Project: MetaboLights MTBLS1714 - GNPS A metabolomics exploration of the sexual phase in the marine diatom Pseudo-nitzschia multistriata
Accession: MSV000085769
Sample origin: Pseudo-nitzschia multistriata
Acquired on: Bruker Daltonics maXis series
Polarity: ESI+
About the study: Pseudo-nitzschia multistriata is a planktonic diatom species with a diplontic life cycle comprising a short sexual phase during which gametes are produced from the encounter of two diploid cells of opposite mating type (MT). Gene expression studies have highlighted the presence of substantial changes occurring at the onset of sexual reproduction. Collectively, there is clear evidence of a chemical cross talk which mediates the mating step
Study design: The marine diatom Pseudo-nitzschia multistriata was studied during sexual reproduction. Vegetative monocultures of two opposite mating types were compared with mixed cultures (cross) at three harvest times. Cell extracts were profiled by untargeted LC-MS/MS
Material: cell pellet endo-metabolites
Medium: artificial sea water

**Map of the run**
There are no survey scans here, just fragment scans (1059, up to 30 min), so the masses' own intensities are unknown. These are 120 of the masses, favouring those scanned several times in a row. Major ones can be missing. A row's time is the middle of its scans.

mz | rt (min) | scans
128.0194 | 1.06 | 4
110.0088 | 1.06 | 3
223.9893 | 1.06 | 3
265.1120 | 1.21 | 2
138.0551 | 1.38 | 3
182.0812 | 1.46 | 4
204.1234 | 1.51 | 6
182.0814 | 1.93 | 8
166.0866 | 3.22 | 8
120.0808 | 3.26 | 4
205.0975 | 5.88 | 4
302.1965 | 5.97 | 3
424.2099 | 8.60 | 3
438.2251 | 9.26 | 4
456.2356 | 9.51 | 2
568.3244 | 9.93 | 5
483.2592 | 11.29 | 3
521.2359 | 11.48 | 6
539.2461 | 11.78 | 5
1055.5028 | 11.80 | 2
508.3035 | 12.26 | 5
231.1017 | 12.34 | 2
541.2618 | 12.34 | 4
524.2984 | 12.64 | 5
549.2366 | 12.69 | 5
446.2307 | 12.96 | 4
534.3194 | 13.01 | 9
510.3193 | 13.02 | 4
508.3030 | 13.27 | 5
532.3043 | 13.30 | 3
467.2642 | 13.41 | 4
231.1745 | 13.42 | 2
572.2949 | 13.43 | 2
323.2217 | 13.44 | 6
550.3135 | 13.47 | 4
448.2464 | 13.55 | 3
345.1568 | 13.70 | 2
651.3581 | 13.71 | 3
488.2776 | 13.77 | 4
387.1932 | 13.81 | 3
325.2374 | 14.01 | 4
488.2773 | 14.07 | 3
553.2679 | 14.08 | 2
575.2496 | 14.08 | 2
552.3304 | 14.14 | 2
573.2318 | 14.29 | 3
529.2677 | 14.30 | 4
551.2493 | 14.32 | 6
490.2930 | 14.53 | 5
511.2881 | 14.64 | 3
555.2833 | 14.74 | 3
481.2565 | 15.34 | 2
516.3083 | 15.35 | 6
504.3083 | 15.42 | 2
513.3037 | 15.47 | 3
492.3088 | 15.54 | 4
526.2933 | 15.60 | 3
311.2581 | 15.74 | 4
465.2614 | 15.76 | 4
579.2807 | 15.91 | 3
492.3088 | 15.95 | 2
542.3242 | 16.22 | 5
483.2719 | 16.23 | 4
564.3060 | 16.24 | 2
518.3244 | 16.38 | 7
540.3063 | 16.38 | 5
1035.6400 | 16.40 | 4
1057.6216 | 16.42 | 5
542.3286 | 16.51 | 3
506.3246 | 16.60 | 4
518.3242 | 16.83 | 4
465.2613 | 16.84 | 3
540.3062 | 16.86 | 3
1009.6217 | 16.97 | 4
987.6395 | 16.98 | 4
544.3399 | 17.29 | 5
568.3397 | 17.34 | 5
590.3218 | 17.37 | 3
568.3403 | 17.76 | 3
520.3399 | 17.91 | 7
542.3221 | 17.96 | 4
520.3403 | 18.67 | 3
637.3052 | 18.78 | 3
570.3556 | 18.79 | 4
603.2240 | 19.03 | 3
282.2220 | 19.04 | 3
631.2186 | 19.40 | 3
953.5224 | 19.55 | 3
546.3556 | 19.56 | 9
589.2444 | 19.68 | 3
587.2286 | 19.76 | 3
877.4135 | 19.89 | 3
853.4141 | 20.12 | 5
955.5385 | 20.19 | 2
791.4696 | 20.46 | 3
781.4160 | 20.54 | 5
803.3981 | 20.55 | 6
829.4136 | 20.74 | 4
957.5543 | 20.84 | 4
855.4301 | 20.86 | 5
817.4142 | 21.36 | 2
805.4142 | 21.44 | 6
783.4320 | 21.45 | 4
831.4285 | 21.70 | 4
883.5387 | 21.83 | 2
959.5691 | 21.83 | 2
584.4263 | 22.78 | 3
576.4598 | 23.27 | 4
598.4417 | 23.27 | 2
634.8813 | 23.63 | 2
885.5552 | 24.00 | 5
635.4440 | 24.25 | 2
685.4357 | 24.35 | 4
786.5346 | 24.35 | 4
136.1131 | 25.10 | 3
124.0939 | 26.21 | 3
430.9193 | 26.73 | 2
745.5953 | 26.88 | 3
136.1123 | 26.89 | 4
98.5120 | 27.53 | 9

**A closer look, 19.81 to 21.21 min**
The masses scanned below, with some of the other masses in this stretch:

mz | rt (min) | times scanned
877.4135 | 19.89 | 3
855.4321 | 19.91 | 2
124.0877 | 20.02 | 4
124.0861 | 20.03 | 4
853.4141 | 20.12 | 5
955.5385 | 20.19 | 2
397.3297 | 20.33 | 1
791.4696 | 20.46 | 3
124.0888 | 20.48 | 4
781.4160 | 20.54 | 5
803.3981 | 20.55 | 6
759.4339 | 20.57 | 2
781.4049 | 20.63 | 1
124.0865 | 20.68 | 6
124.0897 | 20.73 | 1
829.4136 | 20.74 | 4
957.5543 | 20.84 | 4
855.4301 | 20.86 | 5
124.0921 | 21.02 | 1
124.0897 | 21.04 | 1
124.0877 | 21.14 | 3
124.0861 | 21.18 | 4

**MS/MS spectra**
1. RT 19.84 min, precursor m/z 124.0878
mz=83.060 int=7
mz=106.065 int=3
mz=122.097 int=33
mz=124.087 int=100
C6H10N3+; most likely C6H9N3 as [M+H]+. No structure assigned.

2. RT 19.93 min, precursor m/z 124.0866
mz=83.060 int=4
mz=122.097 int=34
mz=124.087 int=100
Best ion formula, uncertain: C6H10N3+.

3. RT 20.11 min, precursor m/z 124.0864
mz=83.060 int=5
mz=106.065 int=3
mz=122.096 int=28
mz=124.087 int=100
Best ion formula, uncertain: C6H10N3+. This scan alone may not settle the call.

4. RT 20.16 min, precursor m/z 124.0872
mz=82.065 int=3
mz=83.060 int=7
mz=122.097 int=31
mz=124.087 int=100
Best ion formula, uncertain: C6H10N3+.

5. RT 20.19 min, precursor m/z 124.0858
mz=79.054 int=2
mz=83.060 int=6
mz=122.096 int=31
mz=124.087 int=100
C6H10N3+; most likely C6H9N3 as [M+H]+. No structure assigned.

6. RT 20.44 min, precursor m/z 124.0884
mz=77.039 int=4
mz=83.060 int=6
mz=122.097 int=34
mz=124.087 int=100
Best ion formula, uncertain: C6H10N3+.

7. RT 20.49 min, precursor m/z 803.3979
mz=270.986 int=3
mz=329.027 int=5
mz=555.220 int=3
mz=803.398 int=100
Composition C44H60NaO12+; not identified further.
Peak assignments:
- 803.398: precursor
- 329.027: C14H10NaO8+

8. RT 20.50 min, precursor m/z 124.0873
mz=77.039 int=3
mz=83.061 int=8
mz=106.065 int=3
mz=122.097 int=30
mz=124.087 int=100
Best ion formula, uncertain: C6H10N3+.

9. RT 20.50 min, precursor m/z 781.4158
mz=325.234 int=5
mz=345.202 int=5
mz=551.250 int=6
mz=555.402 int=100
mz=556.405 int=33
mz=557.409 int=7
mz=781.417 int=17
Best ion formula, uncertain: C44H61O12+. Another ion of the same compound would help confirm this.
Peak assignments:
- 781.417: precursor
- 555.402: C35H55O5+
- 551.250: C28H39O11+

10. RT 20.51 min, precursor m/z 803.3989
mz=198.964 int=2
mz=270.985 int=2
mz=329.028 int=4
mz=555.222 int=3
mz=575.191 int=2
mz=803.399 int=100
Best ion formula, uncertain: C44H60NaO12+. This scan alone may not settle the call.
Peak assignments:
- 803.399: precursor
- 575.191: C30H32NaO10+

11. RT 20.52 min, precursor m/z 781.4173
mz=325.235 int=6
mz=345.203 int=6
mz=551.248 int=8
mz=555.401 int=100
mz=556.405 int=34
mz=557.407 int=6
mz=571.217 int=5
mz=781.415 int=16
Best ion formula, uncertain: C44H61O12+. Another ion of the same compound would help confirm this.
Peak assignments:
- 781.415: precursor
- 571.217: C30H35O11+
- 555.401: C42H51+
- 551.248: C28H39O11+

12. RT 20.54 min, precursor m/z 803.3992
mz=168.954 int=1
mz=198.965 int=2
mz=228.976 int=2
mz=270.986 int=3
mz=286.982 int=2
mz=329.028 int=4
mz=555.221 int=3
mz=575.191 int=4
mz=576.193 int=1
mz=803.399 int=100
Best ion formula, uncertain: C44H60NaO12+. This scan alone may not settle the call.
Peak assignments:
- 803.399: precursor
- 575.191: C30H32NaO10+
- 329.028: C14H10NaO8+

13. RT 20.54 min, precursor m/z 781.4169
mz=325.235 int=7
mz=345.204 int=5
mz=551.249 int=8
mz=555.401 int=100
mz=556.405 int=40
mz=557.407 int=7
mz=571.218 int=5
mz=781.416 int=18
Best ion formula, uncertain: C44H61O12+. Another ion of the same compound would help confirm this.
Peak assignments:
- 781.416: precursor
- 571.218: C30H35O11+
- 555.401: C42H51+
- 551.249: C28H39O11+

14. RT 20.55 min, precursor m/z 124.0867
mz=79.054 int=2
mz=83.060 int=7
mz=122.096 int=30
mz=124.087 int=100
C6H10N3+; most likely C6H9N3 as [M+H]+. No structure assigned.

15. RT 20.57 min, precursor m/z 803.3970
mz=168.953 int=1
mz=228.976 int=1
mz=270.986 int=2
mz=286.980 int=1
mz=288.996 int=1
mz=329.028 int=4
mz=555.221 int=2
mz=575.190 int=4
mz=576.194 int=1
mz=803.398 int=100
Best ion formula, uncertain: C44H60NaO12+. This scan alone may not settle the call.
Peak assignments:
- 803.398: precursor
- 575.190: C30H32NaO10+
- 288.996: C11H6NaO8+

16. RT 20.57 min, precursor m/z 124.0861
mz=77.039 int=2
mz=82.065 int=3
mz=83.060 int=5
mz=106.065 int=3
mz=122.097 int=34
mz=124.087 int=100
C6H10N3+; most likely C6H9N3 as [M+H]+. No structure assigned.

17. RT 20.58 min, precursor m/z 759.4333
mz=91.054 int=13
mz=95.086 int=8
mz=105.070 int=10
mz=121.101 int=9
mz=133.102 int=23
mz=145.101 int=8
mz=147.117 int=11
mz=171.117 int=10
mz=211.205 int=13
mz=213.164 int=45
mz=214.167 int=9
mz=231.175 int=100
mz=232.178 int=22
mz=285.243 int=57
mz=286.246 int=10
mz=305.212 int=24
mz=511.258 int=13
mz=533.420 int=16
Low-mass fragments fit 171.117 C13H15+, 147.117 C11H15+, 145.101 C11H13+, 133.102 C10H13+, 121.101 C9H13+, 105.070 C8H9+, 95.086 C7H11+, 91.054 C7H7+. No formula scored well. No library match.

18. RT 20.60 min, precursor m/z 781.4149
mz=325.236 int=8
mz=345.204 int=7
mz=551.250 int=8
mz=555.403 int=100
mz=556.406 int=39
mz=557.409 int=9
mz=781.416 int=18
Best ion formula, uncertain: C44H61O12+. Another ion of the same compound would help confirm this.
Peak assignments:
- 781.416: precursor
- 555.403: C35H55O5+
- 551.250: C28H39O11+

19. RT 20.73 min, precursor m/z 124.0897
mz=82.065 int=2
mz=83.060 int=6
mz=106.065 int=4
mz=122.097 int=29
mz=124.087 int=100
Best ion formula, uncertain: C6H10N3+.

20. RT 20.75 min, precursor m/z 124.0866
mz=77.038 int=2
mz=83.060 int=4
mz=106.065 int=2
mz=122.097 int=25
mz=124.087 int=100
C6H10N3+; most likely C6H9N3 as [M+H]+. No structure assigned.

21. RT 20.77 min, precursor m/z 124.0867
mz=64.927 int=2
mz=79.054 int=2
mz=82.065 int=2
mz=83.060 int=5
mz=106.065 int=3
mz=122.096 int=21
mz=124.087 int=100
Best ion formula, uncertain: C6H10N3+.

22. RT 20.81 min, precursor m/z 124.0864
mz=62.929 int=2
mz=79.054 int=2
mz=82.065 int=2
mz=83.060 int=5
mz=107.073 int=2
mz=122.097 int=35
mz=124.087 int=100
Best ion formula, uncertain: C6H10N3+. This scan alone may not settle the call.

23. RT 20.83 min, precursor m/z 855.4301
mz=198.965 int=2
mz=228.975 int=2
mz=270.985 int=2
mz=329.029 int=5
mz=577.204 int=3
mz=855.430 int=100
Best ion formula, uncertain: C48H64NaO12+. This scan alone may not settle the call.
Peak assignments:
- 855.430: precursor
- 577.204: C30H34NaO10+
- 329.029: C16H9O8+

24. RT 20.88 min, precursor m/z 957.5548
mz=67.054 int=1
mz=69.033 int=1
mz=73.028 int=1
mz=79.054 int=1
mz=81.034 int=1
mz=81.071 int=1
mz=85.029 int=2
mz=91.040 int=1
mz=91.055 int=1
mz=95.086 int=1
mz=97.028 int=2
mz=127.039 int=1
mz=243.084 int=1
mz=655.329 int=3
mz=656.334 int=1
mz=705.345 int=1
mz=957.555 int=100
Low-mass fragments fit 127.039 C6H7O3+, 95.086 C7H11+, 91.055 C7H7+, 85.029 C4H5O2+, 81.071 C6H9+, 81.034 C5H5O+, 79.054 C6H7+, 73.028 C3H5O2+, 67.054 C5H7+. No formula scored well. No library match.

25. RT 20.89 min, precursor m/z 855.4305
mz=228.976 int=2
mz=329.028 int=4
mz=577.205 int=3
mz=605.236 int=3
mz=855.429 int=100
Best ion formula, uncertain: C48H64NaO12+.

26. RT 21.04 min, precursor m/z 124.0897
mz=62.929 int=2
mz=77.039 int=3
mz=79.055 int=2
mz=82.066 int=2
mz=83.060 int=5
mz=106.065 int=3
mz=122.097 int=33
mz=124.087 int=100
Low-mass fragments fit 79.055 C6H7+. No formula scored well. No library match.

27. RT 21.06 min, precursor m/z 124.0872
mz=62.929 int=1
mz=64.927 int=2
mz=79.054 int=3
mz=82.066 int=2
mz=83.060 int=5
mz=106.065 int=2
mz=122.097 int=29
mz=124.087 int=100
Best ion formula, uncertain: C6H10N3+.

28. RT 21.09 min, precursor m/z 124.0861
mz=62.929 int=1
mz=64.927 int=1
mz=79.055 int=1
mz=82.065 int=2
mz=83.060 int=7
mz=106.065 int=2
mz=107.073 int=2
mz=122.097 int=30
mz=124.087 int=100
Low-mass fragments fit 83.060 C4H7N2+, 82.065 C5H8N+. No formula scored well. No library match.

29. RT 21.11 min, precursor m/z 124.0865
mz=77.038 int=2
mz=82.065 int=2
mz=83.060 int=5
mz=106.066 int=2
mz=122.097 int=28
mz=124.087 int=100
C6H10N3+; most likely C6H9N3 as [M+H]+. No structure assigned.

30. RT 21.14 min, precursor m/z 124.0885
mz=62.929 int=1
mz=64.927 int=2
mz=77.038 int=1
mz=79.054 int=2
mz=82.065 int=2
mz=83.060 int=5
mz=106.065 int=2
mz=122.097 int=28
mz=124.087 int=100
Low-mass fragments fit 83.060 C4H7N2+, 82.065 C5H8N+, 79.054 C6H7+. No formula scored well. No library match.

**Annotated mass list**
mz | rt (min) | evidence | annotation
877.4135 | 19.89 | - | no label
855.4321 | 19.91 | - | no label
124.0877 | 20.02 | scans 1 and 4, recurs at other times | probably C6H9N3 [M+H]+ (perhaps background, or a peak's tail)
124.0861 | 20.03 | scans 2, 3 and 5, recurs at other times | probably C6H9N3 [M+H]+ (perhaps background, or a peak's tail)
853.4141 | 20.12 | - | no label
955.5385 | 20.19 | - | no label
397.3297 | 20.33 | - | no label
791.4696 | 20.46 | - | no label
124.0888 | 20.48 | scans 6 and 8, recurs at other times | tentatively C6H10N3+ (perhaps background, or a peak's tail)
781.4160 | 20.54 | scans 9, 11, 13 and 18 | tentatively C44H61O12+
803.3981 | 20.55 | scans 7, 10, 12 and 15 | C44H60NaO12+
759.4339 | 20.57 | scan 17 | no label
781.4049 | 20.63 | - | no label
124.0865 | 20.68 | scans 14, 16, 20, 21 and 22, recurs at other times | probably C6H9N3 [M+H]+ (perhaps background, or a peak's tail)
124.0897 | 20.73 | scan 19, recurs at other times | tentatively C6H10N3+ (perhaps background, or a peak's tail)
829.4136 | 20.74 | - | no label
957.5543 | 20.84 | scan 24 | no label
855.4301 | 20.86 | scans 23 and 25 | tentatively C48H64NaO12+
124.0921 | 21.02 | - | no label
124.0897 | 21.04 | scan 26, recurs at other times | no label (perhaps background, or a peak's tail)
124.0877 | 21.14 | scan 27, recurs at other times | tentatively C6H10N3+ (perhaps background, or a peak's tail)
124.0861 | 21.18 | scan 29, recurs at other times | probably C6H9N3 [M+H]+ (perhaps background, or a peak's tail)